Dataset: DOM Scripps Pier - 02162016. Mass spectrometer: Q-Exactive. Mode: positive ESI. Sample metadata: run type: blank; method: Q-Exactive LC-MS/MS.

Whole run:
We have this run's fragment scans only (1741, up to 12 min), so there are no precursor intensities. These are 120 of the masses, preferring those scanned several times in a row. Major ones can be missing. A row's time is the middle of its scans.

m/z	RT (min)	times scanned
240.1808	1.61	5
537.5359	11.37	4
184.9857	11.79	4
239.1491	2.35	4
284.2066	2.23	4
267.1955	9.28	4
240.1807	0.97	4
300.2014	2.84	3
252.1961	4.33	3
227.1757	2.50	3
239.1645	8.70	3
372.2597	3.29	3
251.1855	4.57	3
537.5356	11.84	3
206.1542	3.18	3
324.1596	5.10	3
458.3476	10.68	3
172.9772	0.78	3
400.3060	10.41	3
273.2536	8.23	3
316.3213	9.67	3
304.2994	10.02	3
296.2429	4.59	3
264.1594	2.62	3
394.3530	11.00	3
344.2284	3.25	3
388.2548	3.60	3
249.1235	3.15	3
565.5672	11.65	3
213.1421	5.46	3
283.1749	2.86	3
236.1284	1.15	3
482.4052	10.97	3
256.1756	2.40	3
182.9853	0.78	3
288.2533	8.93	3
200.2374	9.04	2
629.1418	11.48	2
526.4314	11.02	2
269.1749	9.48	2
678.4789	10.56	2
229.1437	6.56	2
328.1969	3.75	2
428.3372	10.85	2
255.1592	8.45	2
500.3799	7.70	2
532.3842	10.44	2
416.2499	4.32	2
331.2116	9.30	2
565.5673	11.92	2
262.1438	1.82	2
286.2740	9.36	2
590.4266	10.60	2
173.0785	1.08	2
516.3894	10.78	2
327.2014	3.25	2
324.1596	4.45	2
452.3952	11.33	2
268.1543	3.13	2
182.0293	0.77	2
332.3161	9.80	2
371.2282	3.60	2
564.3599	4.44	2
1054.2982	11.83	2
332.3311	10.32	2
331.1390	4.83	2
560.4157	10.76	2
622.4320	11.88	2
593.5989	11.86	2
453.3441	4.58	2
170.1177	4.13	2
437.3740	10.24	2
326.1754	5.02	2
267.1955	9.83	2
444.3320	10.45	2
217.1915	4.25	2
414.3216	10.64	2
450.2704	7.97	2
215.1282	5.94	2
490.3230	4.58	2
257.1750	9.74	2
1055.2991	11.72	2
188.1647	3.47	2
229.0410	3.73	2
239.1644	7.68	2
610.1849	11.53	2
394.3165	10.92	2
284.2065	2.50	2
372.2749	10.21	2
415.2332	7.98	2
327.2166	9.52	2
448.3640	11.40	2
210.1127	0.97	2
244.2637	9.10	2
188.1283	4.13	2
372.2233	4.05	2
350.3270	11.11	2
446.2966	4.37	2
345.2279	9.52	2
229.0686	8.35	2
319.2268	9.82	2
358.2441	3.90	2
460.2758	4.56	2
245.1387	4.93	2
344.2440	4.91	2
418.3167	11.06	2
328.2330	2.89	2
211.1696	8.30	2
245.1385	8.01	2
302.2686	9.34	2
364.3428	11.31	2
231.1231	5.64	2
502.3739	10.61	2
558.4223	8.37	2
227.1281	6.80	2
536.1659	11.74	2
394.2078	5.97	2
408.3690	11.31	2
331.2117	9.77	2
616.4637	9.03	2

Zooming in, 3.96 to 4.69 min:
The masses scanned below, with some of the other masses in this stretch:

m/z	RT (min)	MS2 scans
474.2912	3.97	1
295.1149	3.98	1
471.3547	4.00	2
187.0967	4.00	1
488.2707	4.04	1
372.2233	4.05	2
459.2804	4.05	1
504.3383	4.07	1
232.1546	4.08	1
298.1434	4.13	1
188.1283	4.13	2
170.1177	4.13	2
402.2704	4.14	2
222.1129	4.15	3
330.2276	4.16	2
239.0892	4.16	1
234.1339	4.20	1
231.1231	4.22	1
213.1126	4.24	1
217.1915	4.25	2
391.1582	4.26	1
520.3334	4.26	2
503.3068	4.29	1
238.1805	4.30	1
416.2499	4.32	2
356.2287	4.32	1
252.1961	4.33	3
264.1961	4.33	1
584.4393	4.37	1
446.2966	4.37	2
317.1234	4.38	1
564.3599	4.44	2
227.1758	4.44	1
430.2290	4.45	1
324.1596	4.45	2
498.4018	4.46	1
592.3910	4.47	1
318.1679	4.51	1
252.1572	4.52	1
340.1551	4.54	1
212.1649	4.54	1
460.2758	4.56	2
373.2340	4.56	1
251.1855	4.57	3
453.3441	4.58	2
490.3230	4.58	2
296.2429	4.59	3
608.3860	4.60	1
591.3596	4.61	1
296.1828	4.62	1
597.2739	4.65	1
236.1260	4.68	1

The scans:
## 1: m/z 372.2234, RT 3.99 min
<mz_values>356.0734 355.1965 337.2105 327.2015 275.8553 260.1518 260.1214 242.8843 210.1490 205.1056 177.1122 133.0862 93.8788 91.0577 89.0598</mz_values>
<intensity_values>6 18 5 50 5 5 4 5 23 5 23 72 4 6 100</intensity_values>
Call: The ion is C15H34NO9+.
Fragment ions:
- 89.0598 C4H9O2+
- 133.0862 C6H13O3+
- 177.1122 C8H17O4+
- 210.1490 C12H20NO2+
- 327.2015 C14H31O8+
- 355.1965 C15H31O9+

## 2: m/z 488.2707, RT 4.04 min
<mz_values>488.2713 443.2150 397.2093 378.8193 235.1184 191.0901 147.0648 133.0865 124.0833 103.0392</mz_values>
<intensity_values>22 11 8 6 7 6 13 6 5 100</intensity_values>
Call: Likely formula C20H38O12 ([M+NH4]+, ion C20H42NO12+). Likely class: Carboxylic acids and derivatives.
Candidates for C20H38O12 [M+NH4]+, with the chance of each:
- CCOC(=O)COCCOCCOCCOCCOCCOCCOCCOCC(=O)O (in silico): 0.15
- COC(=O)CCOCCOCCOCCOCCOCCOCCOCCOCC(=O)O: 0.13
- COC(=O)COCCOCCOCCOCCOCCOCCOCCOCC(=O)OC: 0.04
- CC(=O)OCCOCCOCCOCCOCCOCCOCCOCCOCC(=O)O: 0.03
- something else: 0.65
Fragment ions:
- 103.0392 C4H7O3+
- 133.0865 C6H13O3+
- 147.0648 C6H11O4+
- 235.1184 C10H19O6+
- 443.2150 C18H35O12+
- 488.2713 precursor

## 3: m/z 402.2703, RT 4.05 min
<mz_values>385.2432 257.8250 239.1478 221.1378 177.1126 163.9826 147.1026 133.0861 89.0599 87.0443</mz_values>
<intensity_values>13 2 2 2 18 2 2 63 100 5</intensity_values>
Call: Likely formula C17H36O9 ([M+NH4]+, ion C17H40NO9+). Likely class: Organooxygen compounds.
Candidates for C17H36O9 [M+NH4]+, with the chance of each:
- COCCOCCOCCOCCOCCOCCOCCOCCO: 0.23
- OCCOCCOCCOCCCOCCOCCOCCOCCO (in silico): 0.06
- OCCOCCOCCCOCCOCCOCCOCCOCCO (in silico): 0.03
- something else: 0.68
Fragment ions:
- 87.0443 C4H7O2+
- 89.0599 C4H9O2+
- 133.0861 C6H13O3+
- 177.1126 C8H17O4+
- 385.2432 C17H37O9+

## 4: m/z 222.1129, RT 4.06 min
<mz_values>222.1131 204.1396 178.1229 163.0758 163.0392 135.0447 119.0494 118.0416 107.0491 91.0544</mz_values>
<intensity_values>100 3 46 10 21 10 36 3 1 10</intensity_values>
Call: The ion is C12H16NO3+.
Fragment ions:
- 91.0544 C7H7+
- 119.0494 C8H7O+
- 135.0447 C8H7O2+
- 163.0392 C9H7O3+
- 163.0758 C10H11O2+
- 178.1229 C11H16NO+
- 222.1131 precursor

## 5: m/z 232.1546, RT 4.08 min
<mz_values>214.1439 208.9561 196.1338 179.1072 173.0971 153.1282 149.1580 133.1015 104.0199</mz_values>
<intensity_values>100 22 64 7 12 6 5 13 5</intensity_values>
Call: The ion is C11H22NO4+.
Fragment ions:
- 133.1015 C10H13+
- 153.1282 C10H17O+
- 179.1072 C11H15O2+
- 196.1338 C11H18NO2+
- 214.1439 C11H20NO3+

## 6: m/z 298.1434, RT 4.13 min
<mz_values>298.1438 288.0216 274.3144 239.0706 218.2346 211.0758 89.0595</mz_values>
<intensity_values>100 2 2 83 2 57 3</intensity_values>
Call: Candidate ion formulas, none certain: C18H20NO3+, score 0.71. The first would be C18H19NO3 as [M+H]+. Under C18H20NO3+: assigned product ions: 239.0706 C15H11O3+, 211.0758 C14H11O2+. Neutral losses: C3H9N to 239.0706.

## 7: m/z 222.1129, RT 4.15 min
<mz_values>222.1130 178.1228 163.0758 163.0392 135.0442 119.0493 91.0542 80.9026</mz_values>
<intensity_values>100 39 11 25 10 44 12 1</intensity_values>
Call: The ion is C12H16NO3+.
Fragment ions:
- 91.0542 C7H7+
- 119.0493 C8H7O+
- 135.0442 C8H7O2+
- 163.0392 C9H7O3+
- 163.0758 C10H11O2+
- 178.1228 C11H16NO+
- 222.1130 precursor

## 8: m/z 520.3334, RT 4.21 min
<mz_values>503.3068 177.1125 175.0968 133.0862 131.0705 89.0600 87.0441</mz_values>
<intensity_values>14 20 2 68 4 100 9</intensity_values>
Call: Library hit: undecaethylene glycol; C22H46O12; [M+NH4]+; OCCOCCOCCOCCOCCOCCOCCOCCOCCOCCOCCO.
Fragment ions:
- 87.0441 C4H7O2+
- 89.0600 C4H9O2+
- 131.0705 C6H11O3+
- 133.0862 C6H13O3+
- 175.0968 C8H15O4+
- 177.1125 C8H17O4+
- 503.3068 C22H47O12+

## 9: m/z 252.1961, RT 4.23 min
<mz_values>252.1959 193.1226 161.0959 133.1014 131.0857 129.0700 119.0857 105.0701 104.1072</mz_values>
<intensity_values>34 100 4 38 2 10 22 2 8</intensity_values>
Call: The ion is C15H26NO2+.
Fragment ions:
- 104.1072 C5H14NO+
- 119.0857 C9H11+
- 129.0700 C10H9+
- 133.1014 C10H13+
- 193.1226 C12H17O2+
- 252.1959 precursor

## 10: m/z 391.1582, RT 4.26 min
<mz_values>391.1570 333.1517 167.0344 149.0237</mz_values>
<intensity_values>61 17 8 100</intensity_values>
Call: Ion formula probably C15H28NaO10+. Another ion of the same compound would help confirm this.
Fragment ions:
- 149.0237 C8H5O3+
- 167.0344 C8H7O4+
- 333.1517 C13H26NaO8+
- 391.1570 precursor

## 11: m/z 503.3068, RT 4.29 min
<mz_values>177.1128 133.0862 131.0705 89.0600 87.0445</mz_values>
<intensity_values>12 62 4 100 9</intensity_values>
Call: Elutes with scan 8, and the two masses fit one molecule, C22H46O12, as [M+NH4]+ there and [M+H]+ here. Neutral formula C22H46O12 ([M+H]+); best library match undecaethylene glycol, SMILES O(CCO)CCOCCOCCOCCOCCOCCOCCOCCOCCOCCO. Belongs to Organooxygen compounds.
Fragment ions:
- 87.0445 C4H7O2+
- 89.0600 C4H9O2+
- 131.0705 C6H11O3+
- 133.0862 C6H13O3+
- 177.1128 C8H17O4+

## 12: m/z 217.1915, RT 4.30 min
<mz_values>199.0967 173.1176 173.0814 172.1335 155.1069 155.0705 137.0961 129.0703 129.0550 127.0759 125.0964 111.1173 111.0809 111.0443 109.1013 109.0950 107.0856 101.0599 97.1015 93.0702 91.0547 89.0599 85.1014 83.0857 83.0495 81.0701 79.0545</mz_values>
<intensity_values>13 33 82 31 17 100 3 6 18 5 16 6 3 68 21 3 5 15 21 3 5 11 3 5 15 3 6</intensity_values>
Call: Neutral losses: C2H7N to 172.1335. Low-mass fragments fit 172.1335 C9H18NO2+, 111.1173 C8H15+, 109.1013 C8H13+, 101.0599 C5H9O2+, 97.1015 C7H13+, 89.0599 C4H9O2+, 83.0857 C6H11+.

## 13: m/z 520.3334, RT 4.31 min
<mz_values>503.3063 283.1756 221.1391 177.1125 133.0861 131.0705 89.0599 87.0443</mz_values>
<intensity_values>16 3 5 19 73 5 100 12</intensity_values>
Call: C22H46O12, seen as [M+NH4]+. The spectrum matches undecaethylene glycol, OCCOCCOCCOCCOCCOCCOCCOCCOCCOCCOCCO (MSI level 2). Isomers are not excluded.
Fragment ions:
- 87.0443 C4H7O2+
- 89.0599 C4H9O2+
- 131.0705 C6H11O3+
- 133.0861 C6H13O3+
- 177.1125 C8H17O4+
- 221.1391 C10H21O5+
- 503.3063 C22H47O12+

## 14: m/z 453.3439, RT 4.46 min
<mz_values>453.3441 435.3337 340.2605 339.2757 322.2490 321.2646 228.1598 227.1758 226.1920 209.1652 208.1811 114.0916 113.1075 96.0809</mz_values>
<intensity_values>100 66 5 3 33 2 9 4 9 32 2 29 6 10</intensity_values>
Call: The ion is C24H45N4O4+. Likely class: Lactams.
Fragment ions:
- 96.0809 C6H10N+
- 113.1075 C6H13N2+
- 114.0916 C6H12NO+
- 209.1652 C12H21N2O+
- 226.1920 C12H24N3O+
- 227.1758 C12H23N2O2+
- 228.1598 C12H22NO3+
- 322.2490 C18H32N3O2+
- 339.2757 C18H35N4O2+
- 340.2605 C18H34N3O3+
- 435.3337 C24H43N4O3+
- 453.3441 precursor

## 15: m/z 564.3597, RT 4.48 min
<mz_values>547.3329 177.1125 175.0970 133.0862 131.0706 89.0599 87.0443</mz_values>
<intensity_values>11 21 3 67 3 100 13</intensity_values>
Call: [M+NH4]+ of dodecaethylene glycol (C24H50O13); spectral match. OCCOCCOCCOCCOCCOCCOCCOCCOCCOCCOCCOCCO.
Fragment ions:
- 87.0443 C4H7O2+
- 89.0599 C4H9O2+
- 131.0706 C6H11O3+
- 133.0862 C6H13O3+
- 175.0970 C8H15O4+
- 177.1125 C8H17O4+
- 547.3329 C24H51O13+

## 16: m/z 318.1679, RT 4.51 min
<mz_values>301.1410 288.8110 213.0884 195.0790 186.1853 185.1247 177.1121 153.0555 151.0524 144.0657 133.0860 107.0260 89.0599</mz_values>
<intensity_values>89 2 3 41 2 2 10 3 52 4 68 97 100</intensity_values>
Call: Tentatively OCCOCCOCCOCCOCCOCCCl (C12H25ClO6, [M+NH4]+).
Candidates for C12H25ClO6 [M+NH4]+, with the chance of each:
- OCCOCCOCCOCCOCCOCCCl: 0.54
- something else: 0.46
Fragment ions:
- 89.0599 C4H9O2+
- 107.0260 C4H8ClO+
- 133.0860 C6H13O3+
- 151.0524 C6H12ClO2+
- 301.1410 C12H26ClO6+

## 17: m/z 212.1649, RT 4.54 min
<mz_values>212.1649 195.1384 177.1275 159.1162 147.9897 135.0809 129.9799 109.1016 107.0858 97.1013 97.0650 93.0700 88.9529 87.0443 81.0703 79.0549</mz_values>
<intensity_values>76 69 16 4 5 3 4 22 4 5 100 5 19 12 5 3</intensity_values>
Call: The ion is C12H22NO2+.
Fragment ions:
- 81.0703 C6H9+
- 87.0443 C4H7O2+
- 93.0700 C7H9+
- 97.0650 C6H9O+
- 97.1013 C7H13+
- 109.1016 C8H13+
- 159.1162 C12H15+
- 177.1275 C12H17O+
- 195.1384 C12H19O2+
- 212.1649 precursor

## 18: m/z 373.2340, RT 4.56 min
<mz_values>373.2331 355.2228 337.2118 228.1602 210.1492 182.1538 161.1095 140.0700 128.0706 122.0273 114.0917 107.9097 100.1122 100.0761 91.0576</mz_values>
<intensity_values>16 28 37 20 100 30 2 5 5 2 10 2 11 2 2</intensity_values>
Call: Tentatively O=C(O)CCCCC(=O)NCCCCCCNC(=O)CCCCC(=O)O (C18H32N2O6, [M+H]+).
Candidates for C18H32N2O6 [M+H]+, with the chance of each:
- O=C(O)CCCCC(=O)NCCCCCCNC(=O)CCCCC(=O)O: 0.66
- CC1(C)OC(=O)N(CCCCCCN2C(=O)OC(C)(C)C2(C)O)C1(C)O: 0.04
- something else: 0.30
Fragment ions:
- 100.1122 C6H14N+
- 114.0917 C6H12NO+
- 128.0706 C6H10NO2+
- 140.0700 C7H10NO2+
- 182.1538 C11H20NO+
- 210.1492 C12H20NO2+
- 228.1602 C12H22NO3+
- 337.2118 C18H29N2O4+
- 355.2228 C18H31N2O5+
- 373.2331 precursor

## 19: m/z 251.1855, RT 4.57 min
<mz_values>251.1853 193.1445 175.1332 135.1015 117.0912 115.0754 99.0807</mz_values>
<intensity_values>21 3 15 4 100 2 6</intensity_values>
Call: The ion is C12H27O5+. Likely class: Organooxygen compounds.
Fragment ions:
- 99.0807 C6H11O+
- 117.0912 C6H13O2+
- 175.1332 C9H19O3+
- 251.1853 precursor

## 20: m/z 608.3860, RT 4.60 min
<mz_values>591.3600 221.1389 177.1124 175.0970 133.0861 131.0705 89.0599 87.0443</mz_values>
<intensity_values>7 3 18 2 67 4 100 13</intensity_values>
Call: Level 3: C26H54O14 | [M+NH4]+ | HO-PEG13-OH or isomer | OCCOCCOCCOCCOCCOCCOCCOCCOCCOCCOCCOCCOCCO.
Fragment ions:
- 87.0443 C4H7O2+
- 89.0599 C4H9O2+
- 133.0861 C6H13O3+
- 177.1124 C8H17O4+
- 221.1389 C10H21O5+

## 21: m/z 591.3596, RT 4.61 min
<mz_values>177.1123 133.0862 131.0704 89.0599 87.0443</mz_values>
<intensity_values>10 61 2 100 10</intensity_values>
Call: Comes out with scan 20, and the two masses fit one molecule, C26H54O14, as [M+NH4]+ there and [M+H]+ here. [M+H]+, C26H54O14, OCCOCCOCCOCCOCCOCCOCCOCCOCCOCCOCCOCCOCCO, HO-PEG13-OH [level 2].
Fragment ions:
- 87.0443 C4H7O2+
- 89.0599 C4H9O2+
- 131.0704 C6H11O3+
- 133.0862 C6H13O3+
- 177.1123 C8H17O4+

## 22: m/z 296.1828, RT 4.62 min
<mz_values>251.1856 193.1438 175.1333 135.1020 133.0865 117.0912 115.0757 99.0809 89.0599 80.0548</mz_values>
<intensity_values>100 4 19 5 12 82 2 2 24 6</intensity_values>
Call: Low-mass fragments fit 135.1020 C6H15O3+, 133.0865 C6H13O3+, 117.0912 C6H13O2+, 89.0599 C4H9O2+.

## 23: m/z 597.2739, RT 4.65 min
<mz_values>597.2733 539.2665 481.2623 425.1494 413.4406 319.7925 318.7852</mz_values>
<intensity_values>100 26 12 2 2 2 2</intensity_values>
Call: Candidate ion formulas, none certain: C24H46NaO15+, score 0.12.

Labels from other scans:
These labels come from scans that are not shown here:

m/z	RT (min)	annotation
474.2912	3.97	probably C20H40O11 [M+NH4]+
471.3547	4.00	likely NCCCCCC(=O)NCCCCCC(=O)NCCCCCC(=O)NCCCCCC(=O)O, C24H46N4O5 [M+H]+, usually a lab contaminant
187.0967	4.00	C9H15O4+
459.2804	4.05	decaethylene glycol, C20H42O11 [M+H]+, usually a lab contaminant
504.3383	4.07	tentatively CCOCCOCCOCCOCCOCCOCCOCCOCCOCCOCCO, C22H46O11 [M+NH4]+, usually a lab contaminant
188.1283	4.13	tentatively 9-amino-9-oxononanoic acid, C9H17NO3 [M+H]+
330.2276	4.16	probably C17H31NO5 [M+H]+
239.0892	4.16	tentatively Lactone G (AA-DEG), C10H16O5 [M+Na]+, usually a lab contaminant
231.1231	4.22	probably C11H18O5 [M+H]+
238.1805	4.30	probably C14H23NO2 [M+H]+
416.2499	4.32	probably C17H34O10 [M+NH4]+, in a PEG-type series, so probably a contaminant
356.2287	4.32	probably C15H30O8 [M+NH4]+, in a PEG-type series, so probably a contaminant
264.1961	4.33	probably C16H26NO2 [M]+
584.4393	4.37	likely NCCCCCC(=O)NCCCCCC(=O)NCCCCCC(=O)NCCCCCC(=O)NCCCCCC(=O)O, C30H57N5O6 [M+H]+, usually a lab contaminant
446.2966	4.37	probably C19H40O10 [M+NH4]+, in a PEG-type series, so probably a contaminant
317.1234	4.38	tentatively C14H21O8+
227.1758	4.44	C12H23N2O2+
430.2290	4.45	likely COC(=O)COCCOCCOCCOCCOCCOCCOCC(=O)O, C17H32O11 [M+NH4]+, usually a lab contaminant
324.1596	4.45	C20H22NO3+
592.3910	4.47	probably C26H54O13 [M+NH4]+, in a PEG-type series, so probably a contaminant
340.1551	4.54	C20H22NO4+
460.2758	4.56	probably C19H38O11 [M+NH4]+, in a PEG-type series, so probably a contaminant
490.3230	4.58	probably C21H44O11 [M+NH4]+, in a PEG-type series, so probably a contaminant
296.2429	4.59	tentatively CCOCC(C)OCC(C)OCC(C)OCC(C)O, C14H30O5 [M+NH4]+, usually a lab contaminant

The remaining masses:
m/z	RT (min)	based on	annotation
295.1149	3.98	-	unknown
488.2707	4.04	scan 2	probably C20H38O12 [M+NH4]+
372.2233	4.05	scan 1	C15H34NO9+, in a PEG-type series, so probably a contaminant
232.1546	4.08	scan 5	C11H22NO4+
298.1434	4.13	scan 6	unknown
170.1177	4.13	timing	probably [M+H-H2O]+ of the molecule that gives 188.1283 (tentatively 9-amino-9-oxononanoic acid)
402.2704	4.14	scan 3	probably C17H36O9 [M+NH4]+, in a PEG-type series, so probably a contaminant
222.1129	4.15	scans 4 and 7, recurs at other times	C12H16NO3+ (perhaps background, or a peak's tail)
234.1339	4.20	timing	probably [M+NH4]+ of the molecule that gives 239.0892 (tentatively Lactone G (AA-DEG)), usually a lab contaminant
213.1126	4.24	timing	probably [M+H-H2O]+ of the molecule that gives 231.1231 (C11H18O5)
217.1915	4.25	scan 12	unknown
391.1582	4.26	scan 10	tentatively C15H28NaO10+
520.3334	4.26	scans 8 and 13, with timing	probably [M+NH4]+ of the molecule that gives 503.3068 (putatively undecaethylene glycol), usually a lab contaminant
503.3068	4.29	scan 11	putatively undecaethylene glycol, C22H46O12 [M+H]+, usually a lab contaminant
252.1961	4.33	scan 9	C15H26NO2+
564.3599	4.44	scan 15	putatively dodecaethylene glycol, C24H50O13 [M+NH4]+, usually a lab contaminant
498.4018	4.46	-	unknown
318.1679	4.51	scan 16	tentatively OCCOCCOCCOCCOCCOCCCl, C12H25ClO6 [M+NH4]+, usually a lab contaminant
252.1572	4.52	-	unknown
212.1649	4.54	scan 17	C12H22NO2+
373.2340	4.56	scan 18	tentatively O=C(O)CCCCC(=O)NCCCCCCNC(=O)CCCCC(=O)O, C18H32N2O6 [M+H]+, usually a lab contaminant
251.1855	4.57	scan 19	C12H27O5+
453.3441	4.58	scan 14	C24H45N4O4+
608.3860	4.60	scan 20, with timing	probably [M+NH4]+ of the molecule that gives 591.3596 (putatively HO-PEG13-OH), usually a lab contaminant
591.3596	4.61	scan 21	putatively HO-PEG13-OH, C26H54O14 [M+H]+, usually a lab contaminant
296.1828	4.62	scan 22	unknown
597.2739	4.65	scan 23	unknown
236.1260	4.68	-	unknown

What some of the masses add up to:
- At 4.13 min, 2 masses probably come from one molecule, tentatively 9-amino-9-oxononanoic acid (C9H17NO3): 188.1283 [M+H]+ and 170.1177 [M+H-H2O]+.
- At 4.16 min, 2 masses probably come from one molecule, tentatively Lactone G (AA-DEG) (C10H16O5), usually a lab contaminant: 239.0892 [M+Na]+ and 234.1339 [M+NH4]+.
- At 4.22 min, 2 masses probably come from one molecule, C11H18O5: 231.1231 [M+H]+ and 213.1126 [M+H-H2O]+.
- At 4.29 min, 2 masses probably come from one molecule, putatively undecaethylene glycol (C22H46O12), usually a lab contaminant: 503.3068 [M+H]+ and 520.3334 [M+NH4]+.
- At 4.61 min, 2 masses probably come from one molecule, putatively HO-PEG13-OH (C26H54O14), usually a lab contaminant: 591.3596 [M+H]+ and 608.3860 [M+NH4]+.